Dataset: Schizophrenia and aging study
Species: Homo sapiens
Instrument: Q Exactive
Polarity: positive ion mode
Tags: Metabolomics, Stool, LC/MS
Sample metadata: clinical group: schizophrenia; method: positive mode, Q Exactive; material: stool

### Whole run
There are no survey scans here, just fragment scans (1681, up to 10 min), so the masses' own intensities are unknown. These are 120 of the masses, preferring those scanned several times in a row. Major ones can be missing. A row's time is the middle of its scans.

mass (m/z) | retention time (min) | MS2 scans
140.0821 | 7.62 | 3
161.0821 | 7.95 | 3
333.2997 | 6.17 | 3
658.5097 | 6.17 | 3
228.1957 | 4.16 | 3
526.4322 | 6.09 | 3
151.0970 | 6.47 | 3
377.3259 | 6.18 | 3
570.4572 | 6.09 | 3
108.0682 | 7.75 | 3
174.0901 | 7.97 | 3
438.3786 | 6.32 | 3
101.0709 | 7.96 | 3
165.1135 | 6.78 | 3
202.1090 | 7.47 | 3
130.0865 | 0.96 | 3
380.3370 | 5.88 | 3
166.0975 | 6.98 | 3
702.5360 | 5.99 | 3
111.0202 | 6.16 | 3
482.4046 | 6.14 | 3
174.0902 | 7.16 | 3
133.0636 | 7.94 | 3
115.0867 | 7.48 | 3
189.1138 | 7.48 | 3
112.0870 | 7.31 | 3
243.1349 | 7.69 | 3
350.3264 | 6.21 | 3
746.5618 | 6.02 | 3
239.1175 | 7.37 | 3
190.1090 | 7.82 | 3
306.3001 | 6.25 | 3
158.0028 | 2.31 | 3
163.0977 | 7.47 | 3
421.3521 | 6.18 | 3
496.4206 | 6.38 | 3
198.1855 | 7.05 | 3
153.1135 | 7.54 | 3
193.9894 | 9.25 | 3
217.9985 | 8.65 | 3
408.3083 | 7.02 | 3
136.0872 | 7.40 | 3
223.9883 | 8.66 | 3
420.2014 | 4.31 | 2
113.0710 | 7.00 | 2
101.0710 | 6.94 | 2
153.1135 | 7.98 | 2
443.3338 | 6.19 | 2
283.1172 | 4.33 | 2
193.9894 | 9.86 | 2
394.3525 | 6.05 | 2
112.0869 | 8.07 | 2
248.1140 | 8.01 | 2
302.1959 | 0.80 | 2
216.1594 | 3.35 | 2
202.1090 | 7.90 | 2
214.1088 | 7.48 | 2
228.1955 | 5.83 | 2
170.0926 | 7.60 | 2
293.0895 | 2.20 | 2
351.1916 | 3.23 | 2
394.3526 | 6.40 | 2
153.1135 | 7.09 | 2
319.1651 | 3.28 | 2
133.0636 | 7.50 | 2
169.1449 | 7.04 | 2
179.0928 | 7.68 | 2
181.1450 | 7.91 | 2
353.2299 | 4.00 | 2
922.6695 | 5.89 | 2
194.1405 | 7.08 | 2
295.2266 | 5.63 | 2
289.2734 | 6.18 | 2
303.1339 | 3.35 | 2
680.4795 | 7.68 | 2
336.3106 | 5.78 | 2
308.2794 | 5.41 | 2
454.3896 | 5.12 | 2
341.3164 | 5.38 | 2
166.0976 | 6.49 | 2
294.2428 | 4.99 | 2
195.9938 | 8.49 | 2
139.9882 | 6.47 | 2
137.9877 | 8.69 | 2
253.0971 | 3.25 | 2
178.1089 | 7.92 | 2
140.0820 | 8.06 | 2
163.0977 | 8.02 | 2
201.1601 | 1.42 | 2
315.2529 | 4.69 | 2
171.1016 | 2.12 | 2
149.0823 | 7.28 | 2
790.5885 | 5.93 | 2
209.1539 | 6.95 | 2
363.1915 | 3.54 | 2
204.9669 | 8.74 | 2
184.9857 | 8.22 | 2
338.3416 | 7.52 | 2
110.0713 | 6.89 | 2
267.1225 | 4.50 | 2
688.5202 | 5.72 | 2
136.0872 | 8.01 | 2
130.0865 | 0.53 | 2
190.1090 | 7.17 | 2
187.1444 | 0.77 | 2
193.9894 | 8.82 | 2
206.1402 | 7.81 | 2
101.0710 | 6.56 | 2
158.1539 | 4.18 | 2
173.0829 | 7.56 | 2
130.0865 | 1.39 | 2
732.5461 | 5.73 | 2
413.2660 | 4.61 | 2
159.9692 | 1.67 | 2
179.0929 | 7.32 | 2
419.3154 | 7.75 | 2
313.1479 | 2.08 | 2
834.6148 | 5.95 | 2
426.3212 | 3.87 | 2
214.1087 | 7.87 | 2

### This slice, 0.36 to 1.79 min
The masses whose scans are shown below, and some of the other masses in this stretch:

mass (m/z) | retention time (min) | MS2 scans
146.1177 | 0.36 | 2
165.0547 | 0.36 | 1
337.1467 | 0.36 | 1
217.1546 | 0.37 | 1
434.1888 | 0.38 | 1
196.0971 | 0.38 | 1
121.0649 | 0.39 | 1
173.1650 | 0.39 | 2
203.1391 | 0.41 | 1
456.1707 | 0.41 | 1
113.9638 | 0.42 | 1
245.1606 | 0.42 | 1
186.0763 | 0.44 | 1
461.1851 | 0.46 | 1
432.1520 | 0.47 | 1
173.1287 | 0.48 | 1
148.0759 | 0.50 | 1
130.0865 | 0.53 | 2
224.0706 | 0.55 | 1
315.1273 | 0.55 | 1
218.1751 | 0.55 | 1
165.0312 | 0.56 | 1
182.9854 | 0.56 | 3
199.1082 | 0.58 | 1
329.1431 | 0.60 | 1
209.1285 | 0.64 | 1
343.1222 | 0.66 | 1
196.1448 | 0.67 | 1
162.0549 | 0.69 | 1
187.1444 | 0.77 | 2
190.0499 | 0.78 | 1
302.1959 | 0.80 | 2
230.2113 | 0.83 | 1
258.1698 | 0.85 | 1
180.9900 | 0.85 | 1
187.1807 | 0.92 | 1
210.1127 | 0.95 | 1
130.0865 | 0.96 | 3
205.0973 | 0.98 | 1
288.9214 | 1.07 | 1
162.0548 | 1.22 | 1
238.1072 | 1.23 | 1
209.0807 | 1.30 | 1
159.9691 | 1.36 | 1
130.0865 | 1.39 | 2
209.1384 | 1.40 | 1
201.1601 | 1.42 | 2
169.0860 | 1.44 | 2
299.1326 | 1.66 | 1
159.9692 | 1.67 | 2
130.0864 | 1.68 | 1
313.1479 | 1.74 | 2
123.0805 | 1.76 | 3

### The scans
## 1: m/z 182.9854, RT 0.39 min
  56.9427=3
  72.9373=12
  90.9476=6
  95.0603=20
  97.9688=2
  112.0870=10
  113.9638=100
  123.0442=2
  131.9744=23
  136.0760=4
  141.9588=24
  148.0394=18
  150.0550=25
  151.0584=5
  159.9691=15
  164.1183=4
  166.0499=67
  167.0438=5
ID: Reads as iron adduct ion (FeC5H7N2O2+).

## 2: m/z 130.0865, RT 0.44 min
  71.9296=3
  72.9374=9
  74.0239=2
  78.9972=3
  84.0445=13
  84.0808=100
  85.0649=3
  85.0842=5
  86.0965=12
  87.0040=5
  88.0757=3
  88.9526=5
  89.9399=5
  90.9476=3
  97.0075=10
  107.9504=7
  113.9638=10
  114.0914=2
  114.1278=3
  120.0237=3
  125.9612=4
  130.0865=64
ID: Likely formula C6H11NO2 ([M+H]+, ion C6H12NO2+). Likely class: Carboxylic acids and derivatives.
Ranked candidates for C6H11NO2 [M+H]+:
Pipecolic acid, O=C(O)C1CCCCN1 0.47
N-Methyl-L-proline, CN1CCCC1C(=O)O 0.04
other 0.49
Peaks:
m/z 84.0445 C4H6NO+ loss of C2H6O
m/z 84.0808 C5H10N+ loss of CH2O2
m/z 86.0965 C5H12N+ loss of CO2
m/z 130.0865 precursor

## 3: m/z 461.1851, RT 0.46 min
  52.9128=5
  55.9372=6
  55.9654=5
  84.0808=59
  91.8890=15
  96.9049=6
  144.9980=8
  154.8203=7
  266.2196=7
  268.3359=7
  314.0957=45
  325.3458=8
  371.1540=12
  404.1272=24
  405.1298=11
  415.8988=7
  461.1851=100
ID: Formula candidates: C22H29N4O5S+, score 0.25. Small ions: 84.0808 C5H10N+. Possible markers: 84.0808 (lysine or pipecolate immonium).

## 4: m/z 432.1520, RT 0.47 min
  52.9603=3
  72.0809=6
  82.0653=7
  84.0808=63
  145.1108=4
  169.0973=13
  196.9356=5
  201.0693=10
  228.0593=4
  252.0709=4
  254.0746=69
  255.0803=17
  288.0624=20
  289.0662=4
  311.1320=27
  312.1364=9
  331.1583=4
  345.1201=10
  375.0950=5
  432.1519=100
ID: Small ions: 169.0973 C8H13N2O2+, 84.0808 C5H10N+, 82.0653 C5H8N+, 72.0809 C4H10N+. Possible markers: 84.0808 (lysine or pipecolate immonium).

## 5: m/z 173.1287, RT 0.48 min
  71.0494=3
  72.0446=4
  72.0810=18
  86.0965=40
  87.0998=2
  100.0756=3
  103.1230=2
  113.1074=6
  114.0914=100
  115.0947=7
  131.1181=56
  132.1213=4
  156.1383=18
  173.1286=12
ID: Putatively N-(4-acetamidobutyl)acetamide (C8H16N2O2, [M+H]+): CC(=O)NCCCCNC(C)=O Isomers are not excluded.
Peaks:
m/z 71.0494 C4H7O+
m/z 72.0446 C3H6NO+
m/z 72.0810 C4H10N+
m/z 86.0965 C5H12N+ loss of C3H5NO2
m/z 100.0756 C5H10NO+ (*CCCNC(C)=O)
m/z 103.1230 C5H15N2+ loss of C3H2O2
m/z 113.1074 C6H13N2+ loss of C2H4O2
m/z 114.0914 C6H12NO+ (*CCCCNC(C)=O)
m/z 131.1181 C6H15N2O+ loss of C2H2O
m/z 173.1286 precursor

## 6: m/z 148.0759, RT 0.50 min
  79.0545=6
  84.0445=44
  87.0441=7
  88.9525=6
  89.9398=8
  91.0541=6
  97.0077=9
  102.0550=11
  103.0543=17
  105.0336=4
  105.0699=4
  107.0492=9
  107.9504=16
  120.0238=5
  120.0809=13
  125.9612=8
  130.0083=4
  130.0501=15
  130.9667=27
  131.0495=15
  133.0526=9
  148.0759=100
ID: Composition C9H10NO+; not identified further. Possibly formed in the source.
Peaks:
m/z 79.0545 C6H7+ loss of C3H3NO
m/z 84.0445 C4H6NO+ loss of C5H4
m/z 91.0541 C7H7+ loss of C2H3NO
m/z 103.0543 C8H7+ loss of CH3NO
m/z 105.0336 C7H5O+ loss of C2H5N
m/z 105.0699 C8H9+ loss of HNCO
m/z 107.0492 C7H7O+ loss of C2H3N
m/z 120.0809 C8H10N+ loss of CO
m/z 131.0495 C9H7O+ loss of NH3
m/z 133.0526 C8H7NO+•
m/z 148.0759 precursor

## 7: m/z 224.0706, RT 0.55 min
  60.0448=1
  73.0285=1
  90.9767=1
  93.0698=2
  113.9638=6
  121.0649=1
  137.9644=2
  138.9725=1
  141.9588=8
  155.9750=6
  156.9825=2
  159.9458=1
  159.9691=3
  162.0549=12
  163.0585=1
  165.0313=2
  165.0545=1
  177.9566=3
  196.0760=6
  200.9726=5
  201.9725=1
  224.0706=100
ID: Ion formula probably C14H10NO2+.

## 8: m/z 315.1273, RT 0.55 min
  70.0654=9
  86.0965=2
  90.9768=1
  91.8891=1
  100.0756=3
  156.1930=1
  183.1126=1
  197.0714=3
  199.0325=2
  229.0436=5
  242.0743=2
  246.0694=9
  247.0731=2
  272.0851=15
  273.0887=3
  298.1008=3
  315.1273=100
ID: Ion formula probably C16H19N4OS+.
Peaks:
m/z 70.0654 C4H8N+
m/z 86.0965 C5H12N+
m/z 100.0756 C5H10NO+
m/z 197.0714 C12H9N2O+
m/z 199.0325 C11H7N2S+
m/z 229.0436 C12H9N2OS+ loss of C4H10N2
m/z 242.0743 C13H12N3S+ loss of C3H7NO
m/z 246.0694 C12H12N3OS+ loss of C4H7N
m/z 272.0851 C14H14N3OS+ loss of C2H5N
m/z 298.1008 C16H16N3OS+ loss of NH3
m/z 315.1273 precursor

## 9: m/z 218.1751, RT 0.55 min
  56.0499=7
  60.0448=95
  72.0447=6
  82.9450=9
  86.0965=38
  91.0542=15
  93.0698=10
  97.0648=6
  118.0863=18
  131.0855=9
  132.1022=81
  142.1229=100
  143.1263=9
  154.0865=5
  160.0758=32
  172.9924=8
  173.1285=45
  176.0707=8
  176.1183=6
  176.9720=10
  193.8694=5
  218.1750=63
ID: Composition C11H24NO3+; not identified further.
Peaks:
m/z 56.0499 C3H6N+
m/z 60.0448 C2H6NO+
m/z 72.0447 C3H6NO+
m/z 86.0965 C5H12N+
m/z 91.0542 C7H7+
m/z 93.0698 C7H9+
m/z 97.0648 C6H9O+
m/z 118.0863 C5H12NO2+
m/z 132.1022 C6H14NO2+ loss of C5H10O
m/z 142.1229 C8H16NO+ loss of C3H8O2
m/z 218.1750 precursor

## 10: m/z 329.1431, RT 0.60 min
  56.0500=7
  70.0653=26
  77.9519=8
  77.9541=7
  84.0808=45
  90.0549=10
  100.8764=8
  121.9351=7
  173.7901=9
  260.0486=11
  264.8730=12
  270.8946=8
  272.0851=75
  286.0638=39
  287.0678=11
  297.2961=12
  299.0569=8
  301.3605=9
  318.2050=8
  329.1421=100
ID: Tentatively 2-hydroxymethylolanzapine, CN1CCN(C2=Nc3ccccc3Nc3sc(CO)cc32)CC1 (C17H20N4OS, [M+H]+).

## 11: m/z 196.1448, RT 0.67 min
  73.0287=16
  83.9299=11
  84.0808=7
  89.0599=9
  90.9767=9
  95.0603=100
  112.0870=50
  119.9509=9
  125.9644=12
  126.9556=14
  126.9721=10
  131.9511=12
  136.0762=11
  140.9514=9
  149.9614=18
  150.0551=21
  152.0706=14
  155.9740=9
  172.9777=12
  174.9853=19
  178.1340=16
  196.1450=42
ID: Likely formula C10H17N3O ([M+H]+, ion C10H18N3O+). Likely class: Fatty Acyls.
Peaks:
m/z 84.0808 C5H10N+
m/z 95.0603 C5H7N2+
m/z 112.0870 C5H10N3+ loss of C5H8O
m/z 136.0762 C8H10NO+ loss of C2H8N2
m/z 178.1340 C10H16N3+ loss of H2O
m/z 196.1450 precursor

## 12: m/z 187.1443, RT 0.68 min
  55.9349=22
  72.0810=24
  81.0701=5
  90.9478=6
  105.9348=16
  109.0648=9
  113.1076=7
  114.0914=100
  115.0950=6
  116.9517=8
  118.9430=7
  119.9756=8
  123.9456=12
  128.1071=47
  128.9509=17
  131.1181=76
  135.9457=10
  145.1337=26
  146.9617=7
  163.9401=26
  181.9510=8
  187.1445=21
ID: Likely formula C9H18N2O2 ([M+H]+, ion C9H19N2O2+). Likely class: Carboxylic acids and derivatives.
Ranked candidates for C9H18N2O2 [M+H]+:
N-(4-acetamidobutyl)propanamide, CCC(=O)NCCCCNC(C)=O (in silico) 0.21
other 0.79
Peaks:
m/z 72.0810 C4H10N+
m/z 81.0701 C6H9+
m/z 109.0648 C7H9O+
m/z 113.1076 C6H13N2+ loss of C3H6O2
m/z 114.0914 C6H12NO+ loss of C3H7NO
m/z 128.1071 C7H14NO+ loss of C2H5NO
m/z 131.1181 C6H15N2O+ loss of C3H4O
m/z 145.1337 C7H17N2O+ loss of C2H2O
m/z 187.1445 precursor

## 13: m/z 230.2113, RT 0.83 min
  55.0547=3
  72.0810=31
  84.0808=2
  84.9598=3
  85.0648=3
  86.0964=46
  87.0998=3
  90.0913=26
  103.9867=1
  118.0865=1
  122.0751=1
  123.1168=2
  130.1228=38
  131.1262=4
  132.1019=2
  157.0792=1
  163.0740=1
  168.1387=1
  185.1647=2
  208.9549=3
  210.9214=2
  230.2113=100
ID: Likely formula C13H27NO2 ([M+H]+, ion C13H28NO2+).
Ranked candidates for C13H27NO2 [M+H]+:
1-(2-hydroxybutyl)-2,2,6,6-tetramethylpiperidin-4-ol, CCC(O)CN1C(C)(C)CC(O)CC1(C)C 0.06
CC(C)(O)CN1C(C)(C)CC(O)CC1(C)C 0.04
other 0.90
Peaks:
m/z 55.0547 C4H7+
m/z 72.0810 C4H10N+
m/z 84.0808 C5H10N+
m/z 85.0648 C5H9O+
m/z 86.0964 C5H12N+
m/z 90.0913 C4H12NO+
m/z 130.1228 C7H16NO+
m/z 230.2113 precursor

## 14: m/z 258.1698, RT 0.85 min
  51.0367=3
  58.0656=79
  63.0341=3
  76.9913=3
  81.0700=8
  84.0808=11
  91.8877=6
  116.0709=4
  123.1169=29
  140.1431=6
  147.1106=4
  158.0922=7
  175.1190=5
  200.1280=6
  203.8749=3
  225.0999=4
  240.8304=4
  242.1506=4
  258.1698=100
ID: Likely formula C13H23NO4 ([M+H]+, ion C13H24NO4+).
Ranked candidates for C13H23NO4 [M+H]+:
4-oxo-4-(2,2,6,6-tetramethylpiperidin-4-yl)oxybutanoic acid, CC1(C)CC(OC(=O)CCC(=O)O)CC(C)(C)N1 0.39
COC(=O)CC(=O)OC1CC(C)(C)NC(C)(C)C1 0.07
other 0.54
Peaks:
m/z 58.0656 C3H8N+
m/z 81.0700 C6H9+
m/z 84.0808 C5H10N+
m/z 116.0709 C5H10NO2+
m/z 123.1169 C9H15+
m/z 140.1431 C9H18N+
m/z 200.1280 C10H18NO3+ loss of C3H6O
m/z 258.1698 precursor

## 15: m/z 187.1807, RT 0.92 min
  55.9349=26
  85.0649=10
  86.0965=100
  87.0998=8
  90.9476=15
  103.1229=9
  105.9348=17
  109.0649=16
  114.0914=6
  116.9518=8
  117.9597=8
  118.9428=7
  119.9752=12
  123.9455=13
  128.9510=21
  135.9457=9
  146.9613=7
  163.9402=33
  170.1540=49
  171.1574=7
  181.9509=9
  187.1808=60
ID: Likely formula C10H22N2O ([M+H]+, ion C10H23N2O+).
Peaks:
m/z 85.0649 C5H9O+
m/z 86.0965 C5H12N+
m/z 103.1229 C5H15N2+ loss of C5H8O
m/z 114.0914 C6H12NO+ loss of C4H11N
m/z 170.1540 C10H20NO+ loss of NH3
m/z 187.1808 precursor

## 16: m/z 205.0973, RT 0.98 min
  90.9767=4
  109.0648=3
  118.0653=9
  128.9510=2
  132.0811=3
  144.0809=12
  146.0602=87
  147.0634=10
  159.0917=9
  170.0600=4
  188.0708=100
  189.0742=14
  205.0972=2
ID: [M+H]+ of Tryptophan (C11H12N2O2); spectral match. NC(Cc1c[nH]c2ccccc12)C(=O)O The isomer O=C(O)CNCc1c[nH]c2ccccc12 fits about as well.
Peaks:
m/z 118.0653 C8H8N+ loss of C3H5NO2
m/z 132.0811 C9H10N+ loss of C2H3NO2
m/z 144.0809 C10H10N+ loss of CH3NO2
m/z 146.0602 C9H8NO+ loss of C2H5NO
m/z 159.0917 C10H11N2+ loss of CH2O2
m/z 170.0600 C11H8NO+ loss of H2O + NH3
m/z 188.0708 C11H10NO2+ loss of NH3
m/z 205.0972 precursor

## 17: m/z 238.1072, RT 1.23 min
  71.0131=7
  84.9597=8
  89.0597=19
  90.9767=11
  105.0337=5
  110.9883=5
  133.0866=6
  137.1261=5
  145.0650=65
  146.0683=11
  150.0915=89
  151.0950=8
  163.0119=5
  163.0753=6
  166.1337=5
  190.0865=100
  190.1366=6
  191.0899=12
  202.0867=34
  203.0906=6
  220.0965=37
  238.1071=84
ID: Composition C12H16NO4+; not identified further.
Peaks:
m/z 71.0131 C3H3O2+
m/z 89.0597 C4H9O2+
m/z 105.0337 C7H5O+
m/z 133.0866 C6H13O3+
m/z 145.0650 C10H9O+ loss of C2H7NO3
m/z 150.0915 C9H12NO+ loss of C3H4O3
m/z 163.0753 C10H11O2+ loss of C2H5NO2
m/z 190.0865 C11H12NO2+ loss of CH4O2
m/z 202.0867 C12H12NO2+ loss of 2 H2O
m/z 220.0965 C12H14NO3+ loss of H2O
m/z 238.1071 precursor

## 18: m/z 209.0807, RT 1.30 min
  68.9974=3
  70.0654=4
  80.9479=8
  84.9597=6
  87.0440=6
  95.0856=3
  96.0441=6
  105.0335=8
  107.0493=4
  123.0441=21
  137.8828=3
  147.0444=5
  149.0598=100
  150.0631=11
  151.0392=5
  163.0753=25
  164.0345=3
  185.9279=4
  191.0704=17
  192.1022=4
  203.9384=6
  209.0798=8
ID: Composition C11H13O4+; not identified further.
Peaks:
m/z 87.0440 C4H7O2+
m/z 105.0335 C7H5O+
m/z 123.0441 C7H7O2+ loss of C4H6O2
m/z 147.0444 C9H7O2+ loss of C2H6O2
m/z 149.0598 C9H9O2+ loss of C2H4O2
m/z 151.0392 C8H7O3+ loss of C3H6O
m/z 163.0753 C10H11O2+ loss of CH2O2
m/z 191.0704 C11H11O3+ loss of H2O
m/z 209.0798 precursor

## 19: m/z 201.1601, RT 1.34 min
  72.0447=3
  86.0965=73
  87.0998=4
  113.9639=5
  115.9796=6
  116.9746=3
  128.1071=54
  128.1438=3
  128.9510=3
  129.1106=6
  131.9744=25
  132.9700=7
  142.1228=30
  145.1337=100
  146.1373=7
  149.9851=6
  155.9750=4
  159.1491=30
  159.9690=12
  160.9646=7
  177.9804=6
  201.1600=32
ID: [M+H]+ of C10H20N2O2; a weak lead is CCC(=O)NCCCCCNC(C)=O or something close to it. This structure is predicted, not taken from a compound database. Likely class: Carboxylic acids and derivatives.
Peaks:
m/z 86.0965 C5H12N+
m/z 128.1071 C7H14NO+ loss of C3H7NO
m/z 142.1228 C8H16NO+ loss of C2H5NO
m/z 145.1337 C7H17N2O+ loss of C3H4O
m/z 159.1491 C8H19N2O+ loss of C2H2O
m/z 201.1600 precursor

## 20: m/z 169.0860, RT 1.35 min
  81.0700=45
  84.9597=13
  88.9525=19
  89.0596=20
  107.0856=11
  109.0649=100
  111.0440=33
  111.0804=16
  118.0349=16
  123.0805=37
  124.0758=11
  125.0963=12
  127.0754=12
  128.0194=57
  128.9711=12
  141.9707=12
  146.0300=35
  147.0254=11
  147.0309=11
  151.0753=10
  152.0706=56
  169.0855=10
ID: Likely formula C9H12O3 ([M+H]+, ion C9H13O3+).
Ranked candidates for C9H12O3 [M+H]+:
3-methyl-2-(3-oxobutyl)-2H-furan-5-one, CC(=O)CCC1OC(=O)C=C1C 0.09
3,5-dimethyl-5-(2-oxopropyl)furan-2-one, CC(=O)CC1(C)C=C(C)C(=O)O1 0.04
CC(=O)CCC1=C(C)COC1=O (in silico) 0.03
other 0.84
Peaks:
m/z 81.0700 C6H9+ loss of C3H4O3
m/z 89.0596 C4H9O2+ loss of C5H4O
m/z 107.0856 C8H11+ loss of CH2O3
m/z 109.0649 C7H9O+ loss of C2H4O2
m/z 111.0440 C6H7O2+ loss of C3H6O
m/z 111.0804 C7H11O+ loss of C2H2O2
m/z 123.0805 C8H11O+ loss of CH2O2
m/z 125.0963 C8H13O+ loss of CO2
m/z 127.0754 C7H11O2+ loss of C2H2O
m/z 151.0753 C9H11O2+ loss of H2O
m/z 169.0855 precursor

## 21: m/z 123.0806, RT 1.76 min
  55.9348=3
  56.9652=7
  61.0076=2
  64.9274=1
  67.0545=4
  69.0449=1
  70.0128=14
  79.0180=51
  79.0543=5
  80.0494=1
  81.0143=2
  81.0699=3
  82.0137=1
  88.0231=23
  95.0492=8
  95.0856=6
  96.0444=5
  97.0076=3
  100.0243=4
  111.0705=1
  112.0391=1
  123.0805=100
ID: Likely formula C8H10O ([M+H]+, ion C8H11O+).
Peaks:
m/z 67.0545 C5H7+ loss of C3H4O
m/z 79.0180 C5H3O+ loss of C3H8
m/z 79.0543 C6H7+ loss of C2H4O
m/z 81.0699 C6H9+ loss of C2H2O
m/z 95.0492 C6H7O+ loss of C2H4
m/z 95.0856 C7H11+ loss of CO
m/z 123.0805 precursor

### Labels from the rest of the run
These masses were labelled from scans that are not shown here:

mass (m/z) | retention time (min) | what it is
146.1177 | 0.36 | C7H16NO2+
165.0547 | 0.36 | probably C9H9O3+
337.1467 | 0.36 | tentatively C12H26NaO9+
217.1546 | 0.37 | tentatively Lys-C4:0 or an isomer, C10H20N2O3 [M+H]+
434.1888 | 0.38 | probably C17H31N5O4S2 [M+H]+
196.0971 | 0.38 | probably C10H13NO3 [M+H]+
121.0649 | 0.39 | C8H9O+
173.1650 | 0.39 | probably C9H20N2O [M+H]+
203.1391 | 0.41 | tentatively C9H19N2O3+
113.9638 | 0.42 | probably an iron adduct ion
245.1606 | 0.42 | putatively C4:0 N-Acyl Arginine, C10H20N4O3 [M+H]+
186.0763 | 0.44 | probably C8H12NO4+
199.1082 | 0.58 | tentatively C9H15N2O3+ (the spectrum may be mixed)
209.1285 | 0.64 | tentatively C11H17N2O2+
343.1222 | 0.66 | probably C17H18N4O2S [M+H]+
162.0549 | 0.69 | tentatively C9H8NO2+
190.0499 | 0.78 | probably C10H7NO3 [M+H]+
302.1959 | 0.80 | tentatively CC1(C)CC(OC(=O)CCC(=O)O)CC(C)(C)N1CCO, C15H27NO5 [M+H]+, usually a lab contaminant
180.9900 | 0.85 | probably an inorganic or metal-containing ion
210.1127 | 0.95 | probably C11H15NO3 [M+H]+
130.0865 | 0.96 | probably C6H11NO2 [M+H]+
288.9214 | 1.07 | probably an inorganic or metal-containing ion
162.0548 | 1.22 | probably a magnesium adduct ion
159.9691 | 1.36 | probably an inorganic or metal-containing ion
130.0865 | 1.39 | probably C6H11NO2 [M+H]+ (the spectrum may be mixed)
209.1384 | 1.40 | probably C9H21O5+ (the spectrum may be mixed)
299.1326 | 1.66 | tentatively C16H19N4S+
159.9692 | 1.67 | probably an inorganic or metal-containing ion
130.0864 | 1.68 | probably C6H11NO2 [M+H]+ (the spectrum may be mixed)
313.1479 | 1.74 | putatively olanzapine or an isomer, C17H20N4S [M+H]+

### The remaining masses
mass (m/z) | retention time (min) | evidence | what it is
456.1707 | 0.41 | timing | probably [M+Na]+ of the molecule that gives 434.1888 (C17H31N5O4S2)
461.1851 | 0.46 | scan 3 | unknown
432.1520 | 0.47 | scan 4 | unknown
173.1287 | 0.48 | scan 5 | putatively N-(4-acetamidobutyl)acetamide, C8H16N2O2 [M+H]+
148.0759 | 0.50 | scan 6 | C9H10NO+
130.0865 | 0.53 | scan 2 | probably C6H11NO2 [M+H]+
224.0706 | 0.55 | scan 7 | tentatively C14H10NO2+
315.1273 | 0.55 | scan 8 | tentatively C16H19N4OS+
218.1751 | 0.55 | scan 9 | C11H24NO3+
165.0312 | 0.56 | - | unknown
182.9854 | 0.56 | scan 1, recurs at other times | probably an iron adduct ion (perhaps background, or a peak's tail)
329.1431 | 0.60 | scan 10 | tentatively 2-hydroxymethylolanzapine, C17H20N4OS [M+H]+
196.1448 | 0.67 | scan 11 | probably C10H17N3O [M+H]+
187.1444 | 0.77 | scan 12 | probably C9H18N2O2 [M+H]+
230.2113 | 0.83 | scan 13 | probably C13H27NO2 [M+H]+
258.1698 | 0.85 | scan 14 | probably C13H23NO4 [M+H]+
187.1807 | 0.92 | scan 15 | probably C10H22N2O [M+H]+
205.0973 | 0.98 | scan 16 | putatively Tryptophan or an isomer, C11H12N2O2 [M+H]+
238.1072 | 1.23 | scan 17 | C12H16NO4+
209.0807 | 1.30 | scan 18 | C11H13O4+
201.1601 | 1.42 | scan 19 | tentatively CCC(=O)NCCCCCNC(C)=O or an isomer, C10H20N2O2 [M+H]+
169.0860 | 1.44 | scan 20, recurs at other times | probably C9H12O3 [M+H]+ (perhaps background, or a peak's tail)
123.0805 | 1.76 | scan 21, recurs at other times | probably C8H10O [M+H]+ (perhaps background, or a peak's tail)

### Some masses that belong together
- At 0.38 min, 2 masses probably come from one molecule, C17H31N5O4S2: 434.1888 [M+H]+ and 456.1707 [M+Na]+.